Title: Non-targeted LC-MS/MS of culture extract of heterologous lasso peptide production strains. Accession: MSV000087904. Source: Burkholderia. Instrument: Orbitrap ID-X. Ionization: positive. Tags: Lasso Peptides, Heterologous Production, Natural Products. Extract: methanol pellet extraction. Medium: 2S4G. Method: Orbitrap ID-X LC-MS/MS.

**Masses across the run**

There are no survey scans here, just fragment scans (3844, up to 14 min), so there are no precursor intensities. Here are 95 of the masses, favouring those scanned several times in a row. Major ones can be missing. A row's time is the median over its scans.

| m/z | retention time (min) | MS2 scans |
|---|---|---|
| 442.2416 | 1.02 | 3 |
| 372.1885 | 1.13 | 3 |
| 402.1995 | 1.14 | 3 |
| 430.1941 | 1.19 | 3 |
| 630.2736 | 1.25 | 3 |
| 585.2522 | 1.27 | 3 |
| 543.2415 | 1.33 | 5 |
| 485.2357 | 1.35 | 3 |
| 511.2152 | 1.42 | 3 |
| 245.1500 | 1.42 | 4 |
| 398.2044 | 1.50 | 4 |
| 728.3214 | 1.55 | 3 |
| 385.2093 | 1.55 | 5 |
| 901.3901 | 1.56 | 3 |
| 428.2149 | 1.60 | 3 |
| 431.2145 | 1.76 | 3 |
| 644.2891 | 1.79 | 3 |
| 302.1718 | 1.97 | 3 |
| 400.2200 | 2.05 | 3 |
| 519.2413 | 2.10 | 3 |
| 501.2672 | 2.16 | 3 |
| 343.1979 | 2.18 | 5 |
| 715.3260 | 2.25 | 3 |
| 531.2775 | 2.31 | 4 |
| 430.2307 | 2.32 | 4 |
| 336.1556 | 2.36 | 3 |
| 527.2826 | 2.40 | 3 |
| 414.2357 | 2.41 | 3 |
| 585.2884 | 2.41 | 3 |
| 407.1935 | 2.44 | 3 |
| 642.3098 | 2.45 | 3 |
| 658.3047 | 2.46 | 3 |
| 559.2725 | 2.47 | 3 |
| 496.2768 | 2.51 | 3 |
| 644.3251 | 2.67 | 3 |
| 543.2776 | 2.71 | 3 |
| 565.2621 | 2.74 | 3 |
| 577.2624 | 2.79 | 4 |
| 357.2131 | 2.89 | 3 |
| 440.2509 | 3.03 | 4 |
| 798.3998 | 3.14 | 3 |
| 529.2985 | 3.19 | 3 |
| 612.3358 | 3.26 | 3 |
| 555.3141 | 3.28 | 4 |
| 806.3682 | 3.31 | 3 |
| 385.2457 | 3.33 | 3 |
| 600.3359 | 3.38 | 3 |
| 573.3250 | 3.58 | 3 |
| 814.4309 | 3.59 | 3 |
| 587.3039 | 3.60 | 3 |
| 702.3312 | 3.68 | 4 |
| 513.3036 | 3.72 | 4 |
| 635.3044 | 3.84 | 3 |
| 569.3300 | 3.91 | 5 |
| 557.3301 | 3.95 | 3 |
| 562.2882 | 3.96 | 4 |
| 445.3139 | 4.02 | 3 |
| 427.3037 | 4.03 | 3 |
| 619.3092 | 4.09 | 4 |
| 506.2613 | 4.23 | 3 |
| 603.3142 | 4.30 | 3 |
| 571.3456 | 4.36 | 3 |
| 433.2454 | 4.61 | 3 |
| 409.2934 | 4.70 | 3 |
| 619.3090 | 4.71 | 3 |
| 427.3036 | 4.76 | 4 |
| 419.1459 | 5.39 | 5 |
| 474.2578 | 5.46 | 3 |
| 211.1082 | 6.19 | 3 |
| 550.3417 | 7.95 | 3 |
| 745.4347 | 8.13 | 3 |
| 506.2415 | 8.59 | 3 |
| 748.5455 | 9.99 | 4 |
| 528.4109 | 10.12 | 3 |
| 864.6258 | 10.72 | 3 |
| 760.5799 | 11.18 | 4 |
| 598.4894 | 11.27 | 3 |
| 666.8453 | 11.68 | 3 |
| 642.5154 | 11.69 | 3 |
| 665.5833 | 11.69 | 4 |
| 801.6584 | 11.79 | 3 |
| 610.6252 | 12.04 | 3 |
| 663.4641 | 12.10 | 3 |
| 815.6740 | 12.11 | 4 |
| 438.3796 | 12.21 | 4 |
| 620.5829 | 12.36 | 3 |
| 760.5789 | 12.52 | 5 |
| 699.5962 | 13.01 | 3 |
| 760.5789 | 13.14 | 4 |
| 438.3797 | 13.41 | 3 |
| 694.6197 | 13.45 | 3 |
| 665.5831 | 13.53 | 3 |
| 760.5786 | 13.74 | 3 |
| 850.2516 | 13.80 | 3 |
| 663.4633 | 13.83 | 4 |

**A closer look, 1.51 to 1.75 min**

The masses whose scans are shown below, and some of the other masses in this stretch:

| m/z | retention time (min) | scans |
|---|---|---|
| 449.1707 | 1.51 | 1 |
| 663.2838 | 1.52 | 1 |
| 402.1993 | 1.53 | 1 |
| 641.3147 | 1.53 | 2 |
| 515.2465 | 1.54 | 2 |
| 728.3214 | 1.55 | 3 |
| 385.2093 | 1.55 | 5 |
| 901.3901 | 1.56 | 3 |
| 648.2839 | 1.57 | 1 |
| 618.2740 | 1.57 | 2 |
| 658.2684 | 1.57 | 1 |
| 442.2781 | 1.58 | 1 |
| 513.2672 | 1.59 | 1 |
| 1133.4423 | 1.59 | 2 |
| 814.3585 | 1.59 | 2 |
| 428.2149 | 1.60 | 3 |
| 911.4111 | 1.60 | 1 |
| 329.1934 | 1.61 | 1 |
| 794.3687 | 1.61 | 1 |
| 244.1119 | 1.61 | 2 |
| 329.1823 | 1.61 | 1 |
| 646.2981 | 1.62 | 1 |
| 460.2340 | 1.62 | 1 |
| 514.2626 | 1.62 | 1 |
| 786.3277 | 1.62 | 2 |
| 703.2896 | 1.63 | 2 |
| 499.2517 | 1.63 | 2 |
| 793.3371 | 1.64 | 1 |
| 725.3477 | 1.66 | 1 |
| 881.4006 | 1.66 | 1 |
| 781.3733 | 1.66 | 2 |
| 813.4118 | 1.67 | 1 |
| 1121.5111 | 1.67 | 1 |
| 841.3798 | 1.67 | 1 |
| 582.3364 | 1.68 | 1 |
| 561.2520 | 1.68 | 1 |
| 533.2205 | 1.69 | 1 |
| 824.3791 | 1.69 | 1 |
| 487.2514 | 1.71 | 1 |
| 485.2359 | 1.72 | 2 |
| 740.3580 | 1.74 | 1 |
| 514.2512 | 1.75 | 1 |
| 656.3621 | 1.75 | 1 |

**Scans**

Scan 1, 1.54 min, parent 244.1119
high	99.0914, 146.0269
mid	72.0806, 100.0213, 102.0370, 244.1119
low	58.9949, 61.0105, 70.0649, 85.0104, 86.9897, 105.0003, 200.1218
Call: Tentative composition C10H18N3O2S+.
Peaks: 244.1119 C10H18N3O2S+ precursor; 146.0269 C5H8NO2S+ (C5H10N2 lost); 102.0370 C4H8NS+ (C6H10N2O2 lost); 100.0213 C4H6NS+ (C6H12N2O2 lost); 99.0914 C5H11N2+ (C5H7NO2S lost); 72.0806 C4H10N+ (C6H8N2O2S lost); 58.9949 C2H3S+ (C8H15N3O2 lost)

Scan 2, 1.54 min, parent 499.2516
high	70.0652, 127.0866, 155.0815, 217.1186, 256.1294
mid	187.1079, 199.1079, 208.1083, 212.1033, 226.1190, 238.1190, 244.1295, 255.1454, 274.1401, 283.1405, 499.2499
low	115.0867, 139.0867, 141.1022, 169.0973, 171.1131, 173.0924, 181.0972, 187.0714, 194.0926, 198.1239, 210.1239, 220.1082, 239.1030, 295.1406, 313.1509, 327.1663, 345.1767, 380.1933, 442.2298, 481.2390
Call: Ion C21H35N6O8+, likely [M+H]+ of C21H34N6O8; structure open. Class: Polypeptides.
Structure candidates for C21H34N6O8 [M+H]+, most likely first: CC(NC(=O)C1CCCN1C(=O)CN)C(=O)NCC(=O)N1CCCC1C(=O)NC(C(=O)O)C(C)O (in silico), p=0.11; other, p=0.89
Peaks: 499.2499 C21H35N6O8+ precursor; 313.1509 C13H21N4O5+ (C8H14N2O3 lost); 283.1405 C12H19N4O4+; 274.1401 C11H20N3O5+; 256.1294 C11H18N3O4+; 255.1454 C11H19N4O3+; 244.1295 C10H18N3O4+; 238.1190 C11H16N3O3+; 226.1190 C10H16N3O3+; 217.1186 C9H17N2O4+; 212.1033 C9H14N3O3+; 208.1083 C10H14N3O2+; 199.1079 C9H15N2O3+; 187.1079 C8H15N2O3+; 155.0815 C7H11N2O2+; 127.0866 C6H11N2O+; 70.0652 C4H8N+

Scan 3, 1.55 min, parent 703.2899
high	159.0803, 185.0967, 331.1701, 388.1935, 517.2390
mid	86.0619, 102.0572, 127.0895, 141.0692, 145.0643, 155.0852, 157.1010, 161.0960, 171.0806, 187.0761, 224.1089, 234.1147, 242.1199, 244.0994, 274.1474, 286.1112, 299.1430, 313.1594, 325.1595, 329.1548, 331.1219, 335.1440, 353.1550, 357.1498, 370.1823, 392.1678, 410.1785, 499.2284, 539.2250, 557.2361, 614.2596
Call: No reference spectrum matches. No formula scored well. Fragments with one fitting formula: 157.1010 C12H13+, 155.0852 C12H11+.

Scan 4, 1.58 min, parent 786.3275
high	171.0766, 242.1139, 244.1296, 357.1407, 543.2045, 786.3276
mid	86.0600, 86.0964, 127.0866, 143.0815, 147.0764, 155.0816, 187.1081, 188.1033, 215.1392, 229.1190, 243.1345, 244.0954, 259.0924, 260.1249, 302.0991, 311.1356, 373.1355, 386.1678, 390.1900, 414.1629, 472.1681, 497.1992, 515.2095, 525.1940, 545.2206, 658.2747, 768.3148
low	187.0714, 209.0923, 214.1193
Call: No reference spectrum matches. No formula scored well. Fragments with one fitting formula: 171.0766 C7H11N2O3+, 155.0816 C7H11N2O2+, 147.0764 C5H11N2O3+, 143.0815 C6H11N2O2+, 127.0866 C6H11N2O+, 86.0964 C5H12N+, 86.0600 C4H8NO+.

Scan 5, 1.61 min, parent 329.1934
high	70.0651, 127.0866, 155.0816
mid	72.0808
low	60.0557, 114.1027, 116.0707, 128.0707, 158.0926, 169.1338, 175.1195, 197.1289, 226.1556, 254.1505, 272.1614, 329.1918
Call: Ion C13H25N6O4+, likely [M+H]+ of C13H24N6O4; structure open.
Structure candidates for C13H24N6O4 [M+H]+, most likely first: H-Gly-Pro-Arg-OH, NCC(=O)N1CCCC1C(=O)NC(CCCN=C(N)N)C(=O)O, p=0.11; other, p=0.89
Peaks: 329.1918 C13H25N6O4+ precursor; 169.1338 C9H17N2O+ (C4H8N4O3 lost); 155.0816 C7H11N2O2+ (C6H14N4O2 lost); 127.0866 C6H11N2O+; 72.0808 C4H10N+; 70.0651 C4H8N+

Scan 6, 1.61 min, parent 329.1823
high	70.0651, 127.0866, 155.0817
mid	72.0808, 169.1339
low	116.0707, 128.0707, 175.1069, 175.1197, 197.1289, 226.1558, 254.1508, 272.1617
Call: Ion C14H25N4O5+, likely [M+H]+ of C14H24N4O5; structure open. Class: Polypeptides.
Structure candidates for C14H24N4O5 [M+H]+, most likely first: CC(C)C(NC(=O)C1CCCN1C(=O)CN)C(=O)NCC(=O)O (in silico), p=0.20; other, p=0.80
Peaks: 169.1339 C9H17N2O+ (C5H8N2O4 lost); 155.0817 C7H11N2O2+ (C7H14N2O3 lost); 127.0866 C6H11N2O+; 72.0808 C4H10N+; 70.0651 C4H8N+

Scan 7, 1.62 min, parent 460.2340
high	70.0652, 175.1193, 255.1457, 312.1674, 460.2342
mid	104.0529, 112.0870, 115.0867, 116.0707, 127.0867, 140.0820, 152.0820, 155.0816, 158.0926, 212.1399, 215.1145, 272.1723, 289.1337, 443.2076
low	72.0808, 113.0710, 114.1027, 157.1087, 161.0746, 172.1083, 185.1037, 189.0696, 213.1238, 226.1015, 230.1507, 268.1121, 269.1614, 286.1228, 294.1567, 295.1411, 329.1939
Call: Ion C18H34N7O5S+, likely [M+H]+ of C18H33N7O5S; structure open.
Structure candidates for C18H33N7O5S [M+H]+, most likely first: CSCCC(N)C(=O)NCC(=O)N1CCCC1C(=O)NC(CCCNC(=N)N)C(=O)O (in silico), p=0.14; CSCCC(NC(=O)CN)C(=O)N1CCCC1C(=O)NC(CCCN=C(N)N)C(=O)O, p=0.03; other, p=0.83
Peaks: 460.2342 C18H34N7O5S+ precursor; 443.2076 C18H31N6O5S+ (NH3 lost); 312.1674 C13H22N5O4+ (C5H12N2OS lost); 289.1337 C11H21N4O3S+ (C7H13N3O2 lost); 272.1723 C11H22N5O3+ (C7H12N2O2S lost); 269.1614 C12H21N4O3+ (C6H13N3O2S lost); 255.1457 C11H19N4O3+; 215.1145 C8H15N4O3+; 213.1238 C10H17N2O3+; 212.1399 C10H18N3O2+; 175.1193 C6H15N4O2+; 158.0926 C6H12N3O2+; 155.0816 C7H11N2O2+; 152.0820 C7H10N3O+; 140.0820 C6H10N3O+; 127.0867 C6H11N2O+; 116.0707 C5H10NO2+; 115.0867 C5H11N2O+; 112.0870 C5H10N3+; 104.0529 C4H10NS+; 70.0652 C4H8N+

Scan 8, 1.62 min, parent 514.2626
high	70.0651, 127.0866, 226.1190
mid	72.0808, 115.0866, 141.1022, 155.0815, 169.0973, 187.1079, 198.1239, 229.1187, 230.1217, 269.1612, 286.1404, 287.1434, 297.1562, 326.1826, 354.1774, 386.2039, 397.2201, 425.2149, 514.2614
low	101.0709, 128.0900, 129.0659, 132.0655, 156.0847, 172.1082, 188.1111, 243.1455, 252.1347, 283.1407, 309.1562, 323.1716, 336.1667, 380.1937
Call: Ion C21H36N7O8+, likely [M+H]+ of C21H35N7O8; structure open. Class: Polypeptides.
Peaks: 514.2614 C21H36N7O8+ precursor; 425.2149 C18H29N6O6+ (C3H7NO2 lost); 397.2201 C17H29N6O5+ (C4H7NO3 lost); 386.2039 C16H28N5O6+ (C5H8N2O2 lost); 354.1774 C15H24N5O5+ (C6H12N2O3 lost); 326.1826 C14H24N5O4+ (C7H12N2O4 lost); 297.1562 C13H21N4O4+; 286.1404 C12H20N3O5+; 283.1407 C12H19N4O4+; 269.1612 C12H21N4O3+; 252.1347 C12H18N3O3+; 226.1190 C10H16N3O3+; 198.1239 C9H16N3O2+; 187.1079 C8H15N2O3+; 172.1082 C7H14N3O2+; 169.0973 C8H13N2O2+; 155.0815 C7H11N2O2+; 141.1022 C7H13N2O+; 132.0655 C5H10NO3+; 129.0659 C5H9N2O2+; 127.0866 C6H11N2O+; 115.0866 C5H11N2O+; 72.0808 C4H10N+; 70.0651 C4H8N+

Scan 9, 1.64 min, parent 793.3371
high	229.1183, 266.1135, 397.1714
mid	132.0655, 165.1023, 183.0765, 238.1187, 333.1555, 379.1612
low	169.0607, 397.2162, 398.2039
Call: The ion at 397.1714 would be the monomer if this is a proton-bound dimer. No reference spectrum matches. No formula scored well. Fragments with one fitting formula: 165.1023 C9H13N2O+, 132.0655 C5H10NO3+.

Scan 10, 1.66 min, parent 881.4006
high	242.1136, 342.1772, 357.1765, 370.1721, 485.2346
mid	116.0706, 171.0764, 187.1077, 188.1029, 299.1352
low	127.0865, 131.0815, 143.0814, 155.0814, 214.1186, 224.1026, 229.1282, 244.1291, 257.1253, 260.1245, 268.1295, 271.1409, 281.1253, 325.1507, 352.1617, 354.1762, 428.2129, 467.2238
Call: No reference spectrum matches. No formula scored well. Fragments with one fitting formula: 171.0764 C7H11N2O3+, 116.0706 C5H10NO2+.

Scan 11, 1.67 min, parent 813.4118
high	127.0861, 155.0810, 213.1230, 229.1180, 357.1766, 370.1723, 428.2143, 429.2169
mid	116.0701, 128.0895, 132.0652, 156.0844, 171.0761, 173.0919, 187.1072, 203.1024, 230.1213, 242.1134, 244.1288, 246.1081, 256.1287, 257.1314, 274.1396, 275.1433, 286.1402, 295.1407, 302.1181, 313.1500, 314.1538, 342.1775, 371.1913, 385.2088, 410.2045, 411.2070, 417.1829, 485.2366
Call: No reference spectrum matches. No formula scored well. Fragments with one fitting formula: 173.0919 C7H13N2O3+, 171.0761 C7H11N2O3+, 132.0652 C5H10NO3+, 116.0701 C5H10NO2+.

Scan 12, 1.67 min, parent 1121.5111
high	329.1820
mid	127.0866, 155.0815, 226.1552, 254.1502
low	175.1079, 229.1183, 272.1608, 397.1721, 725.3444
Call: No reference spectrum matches. No formula scored well. Fragments with one fitting formula: 155.0815 C7H11N2O2+, 127.0866 C6H11N2O+.

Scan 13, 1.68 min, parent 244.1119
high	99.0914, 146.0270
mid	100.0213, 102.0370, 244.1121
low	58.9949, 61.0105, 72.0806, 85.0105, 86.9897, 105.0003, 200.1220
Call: Tentative composition C10H18N3O2S+.
Peaks: 244.1121 C10H18N3O2S+ precursor; 146.0270 C5H8NO2S+ (C5H10N2 lost); 102.0370 C4H8NS+ (C6H10N2O2 lost); 100.0213 C4H6NS+ (C6H12N2O2 lost); 99.0914 C5H11N2+ (C5H7NO2S lost); 72.0806 C4H10N+ (C6H8N2O2S lost)

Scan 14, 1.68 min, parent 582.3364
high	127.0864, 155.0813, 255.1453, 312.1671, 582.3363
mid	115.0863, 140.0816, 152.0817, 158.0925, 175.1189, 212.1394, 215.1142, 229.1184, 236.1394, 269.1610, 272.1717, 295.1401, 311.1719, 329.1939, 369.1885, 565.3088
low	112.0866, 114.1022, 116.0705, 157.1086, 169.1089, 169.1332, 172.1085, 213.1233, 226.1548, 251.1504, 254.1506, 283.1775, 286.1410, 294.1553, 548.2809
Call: Ion C25H44N9O7+, likely [M+H]+ of C25H43N9O7; structure open. Class: Polypeptides.
Peaks: 582.3363 C25H44N9O7+ precursor; 565.3088 C25H41N8O7+ (NH3 lost); 369.1885 C15H25N6O5+; 329.1939 C13H25N6O4+; 295.1401 C13H19N4O4+; 286.1410 C13H16N7O+; 283.1775 C13H23N4O3+; 272.1717 C11H22N5O3+; 269.1610 C12H21N4O3+; 255.1453 C11H19N4O3+; 254.1506 C12H20N3O3+; 251.1504 C12H19N4O2+; 236.1394 C12H18N3O2+; 229.1184 C10H17N2O4+; 226.1548 C11H20N3O2+; 215.1142 C8H15N4O3+; 213.1233 C10H17N2O3+; 212.1394 C10H18N3O2+; 175.1189 C6H15N4O2+; 172.1085 C7H14N3O2+; 169.1332 C9H17N2O+; 169.1089 C7H13N4O+; 158.0925 C6H12N3O2+; 157.1086 C6H13N4O+; 155.0813 C7H11N2O2+; 152.0817 C7H10N3O+; 140.0816 C6H10N3O+; 127.0864 C6H11N2O+; 116.0705 C5H10NO2+; 115.0863 C5H11N2O+; 114.1022 C5H12N3+; 112.0866 C5H10N3+

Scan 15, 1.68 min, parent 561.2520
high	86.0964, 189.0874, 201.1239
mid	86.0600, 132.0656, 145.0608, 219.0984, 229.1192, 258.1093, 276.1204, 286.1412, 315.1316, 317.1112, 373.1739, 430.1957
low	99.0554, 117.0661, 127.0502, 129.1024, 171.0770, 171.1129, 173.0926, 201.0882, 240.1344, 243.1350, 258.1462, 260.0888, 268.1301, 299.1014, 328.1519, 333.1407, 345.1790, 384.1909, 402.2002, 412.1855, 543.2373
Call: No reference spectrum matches. Ranked ion formulas (unconfirmed): C22H37N6O11+ 0.10. Fragments with one fitting formula: 145.0608 C5H9N2O3+, 132.0656 C5H10NO3+, 86.0964 C5H12N+, 86.0600 C4H8NO+. Commonly read as 86.0964 (leucine or isoleucine immonium), though other structures fit.

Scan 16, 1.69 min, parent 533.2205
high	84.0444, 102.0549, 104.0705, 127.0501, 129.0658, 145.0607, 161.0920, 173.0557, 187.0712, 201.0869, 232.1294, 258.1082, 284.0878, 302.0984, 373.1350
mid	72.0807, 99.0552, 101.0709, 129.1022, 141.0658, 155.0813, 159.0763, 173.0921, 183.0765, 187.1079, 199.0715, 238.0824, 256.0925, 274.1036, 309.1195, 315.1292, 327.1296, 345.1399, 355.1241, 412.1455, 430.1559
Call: Tentative composition C20H33N6O11+.
Peaks: 430.1559 C16H24N5O9+ (C4H9NO2 lost); 412.1455 C16H22N5O8+ (C4H11NO3 lost); 373.1350 C14H21N4O8+ (C6H12N2O3 lost); 309.1195 C13H17N4O5+; 302.0984 C11H16N3O7+; 284.0878 C11H14N3O6+; 274.1036 C10H16N3O6+; 258.1082 C10H16N3O5+; 256.0925 C10H14N3O5+; 238.0824 C10H12N3O4+; 232.1294 C9H18N3O4+; 201.0869 C8H13N2O4+; 199.0715 C8H11N2O4+; 187.1079 C8H15N2O3+; 187.0712 C7H11N2O4+; 183.0765 C8H11N2O3+; 173.0921 C7H13N2O3+; 173.0557 C6H9N2O4+; 161.0920 C6H13N2O3+; 159.0763 C6H11N2O3+; 155.0813 C7H11N2O2+; 145.0607 C5H9N2O3+; 141.0658 C6H9N2O2+; 129.1022 C6H13N2O+; 129.0658 C5H9N2O2+; 127.0501 C5H7N2O2+; 104.0705 C4H10NO2+; 102.0549 C4H8NO2+; 101.0709 C4H9N2O+; 99.0552 C4H7N2O+; 84.0444 C4H6NO+; 72.0807 C4H10N+

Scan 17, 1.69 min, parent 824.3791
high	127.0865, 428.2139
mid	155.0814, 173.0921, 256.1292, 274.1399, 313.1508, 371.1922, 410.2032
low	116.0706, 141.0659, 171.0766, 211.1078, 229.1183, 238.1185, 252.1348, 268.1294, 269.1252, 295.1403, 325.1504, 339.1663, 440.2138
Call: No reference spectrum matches. No formula scored well. Fragments with one fitting formula: 173.0921 C7H13N2O3+, 155.0814 C7H11N2O2+, 127.0865 C6H11N2O+.

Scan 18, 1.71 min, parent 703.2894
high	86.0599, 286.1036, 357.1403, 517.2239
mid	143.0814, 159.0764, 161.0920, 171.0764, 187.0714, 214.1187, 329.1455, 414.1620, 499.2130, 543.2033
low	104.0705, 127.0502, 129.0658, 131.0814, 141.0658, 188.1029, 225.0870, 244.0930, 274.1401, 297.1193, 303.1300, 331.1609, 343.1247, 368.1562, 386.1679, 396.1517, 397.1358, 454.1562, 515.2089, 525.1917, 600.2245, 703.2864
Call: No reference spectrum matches. No formula scored well. Fragments with one fitting formula: 171.0764 C7H11N2O3+, 161.0920 C6H13N2O3+, 159.0764 C6H11N2O3+, 143.0814 C6H11N2O2+, 86.0599 C4H8NO+.

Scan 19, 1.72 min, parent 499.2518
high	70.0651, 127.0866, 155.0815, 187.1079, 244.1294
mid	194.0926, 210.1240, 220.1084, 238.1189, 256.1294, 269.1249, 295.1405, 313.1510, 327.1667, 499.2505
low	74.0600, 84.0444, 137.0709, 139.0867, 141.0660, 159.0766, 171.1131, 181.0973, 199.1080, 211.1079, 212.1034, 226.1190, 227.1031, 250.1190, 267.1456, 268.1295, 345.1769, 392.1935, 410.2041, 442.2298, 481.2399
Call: Ion C21H35N6O8+, likely [M+H]+ of C21H34N6O8; structure open.
Structure candidates for C21H34N6O8 [M+H]+, most likely first: CC(NC(=O)C1CCCN1C(=O)CNC(=O)C(NC(=O)C1CCCN1C(=O)CN)C(C)O)C(=O)O (in silico), p=0.18; other, p=0.82
Peaks: 499.2505 C21H35N6O8+ precursor; 327.1667 C14H23N4O5+ (C7H12N2O3 lost); 313.1510 C13H21N4O5+ (C8H14N2O3 lost); 295.1405 C13H19N4O4+; 269.1249 C11H17N4O4+; 256.1294 C11H18N3O4+; 244.1294 C10H18N3O4+; 238.1189 C11H16N3O3+; 220.1084 C11H14N3O2+; 211.1079 C10H15N2O3+; 210.1240 C10H16N3O2+; 194.0926 C9H12N3O2+; 187.1079 C8H15N2O3+; 181.0973 C9H13N2O2+; 155.0815 C7H11N2O2+; 127.0866 C6H11N2O+; 84.0444 C4H6NO+; 70.0651 C4H8N+

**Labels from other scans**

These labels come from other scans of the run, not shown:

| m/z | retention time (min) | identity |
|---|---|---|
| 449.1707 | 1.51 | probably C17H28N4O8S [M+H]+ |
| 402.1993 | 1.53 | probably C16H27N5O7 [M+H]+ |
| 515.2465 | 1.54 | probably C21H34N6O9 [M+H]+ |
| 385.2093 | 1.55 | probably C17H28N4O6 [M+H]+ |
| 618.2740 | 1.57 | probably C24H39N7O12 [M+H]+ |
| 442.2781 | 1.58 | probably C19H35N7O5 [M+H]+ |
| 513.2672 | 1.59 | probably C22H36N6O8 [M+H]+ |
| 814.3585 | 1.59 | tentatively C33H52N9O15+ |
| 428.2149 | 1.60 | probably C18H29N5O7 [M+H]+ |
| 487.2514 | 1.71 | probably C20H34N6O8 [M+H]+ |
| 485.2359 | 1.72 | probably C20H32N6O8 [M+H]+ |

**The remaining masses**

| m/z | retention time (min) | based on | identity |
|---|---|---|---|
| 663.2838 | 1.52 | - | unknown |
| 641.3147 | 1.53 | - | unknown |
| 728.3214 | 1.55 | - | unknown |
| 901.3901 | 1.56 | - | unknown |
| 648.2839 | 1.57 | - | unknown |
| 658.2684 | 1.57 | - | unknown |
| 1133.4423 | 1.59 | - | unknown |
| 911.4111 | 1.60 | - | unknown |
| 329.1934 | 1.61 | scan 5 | probably C13H24N6O4 [M+H]+ |
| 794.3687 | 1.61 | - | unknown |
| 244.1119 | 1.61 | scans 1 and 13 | tentatively C10H18N3O2S+ |
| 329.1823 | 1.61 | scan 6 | probably C14H24N4O5 [M+H]+ |
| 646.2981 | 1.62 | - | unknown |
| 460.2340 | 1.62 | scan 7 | probably C18H33N7O5S [M+H]+ |
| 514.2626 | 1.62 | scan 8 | probably C21H35N7O8 [M+H]+ |
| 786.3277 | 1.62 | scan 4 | unknown |
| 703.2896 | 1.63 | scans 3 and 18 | unknown |
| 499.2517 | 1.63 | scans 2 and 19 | probably C21H34N6O8 [M+H]+ |
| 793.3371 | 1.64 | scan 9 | unknown |
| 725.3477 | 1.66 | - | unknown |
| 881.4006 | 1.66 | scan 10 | unknown |
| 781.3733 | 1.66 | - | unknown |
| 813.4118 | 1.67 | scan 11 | unknown |
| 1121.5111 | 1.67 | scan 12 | unknown |
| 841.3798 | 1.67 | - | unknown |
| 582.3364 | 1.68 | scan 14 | probably C25H43N9O7 [M+H]+ |
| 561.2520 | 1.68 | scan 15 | unknown |
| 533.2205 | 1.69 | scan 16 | tentatively C20H33N6O11+ |
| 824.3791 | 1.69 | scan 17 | unknown |
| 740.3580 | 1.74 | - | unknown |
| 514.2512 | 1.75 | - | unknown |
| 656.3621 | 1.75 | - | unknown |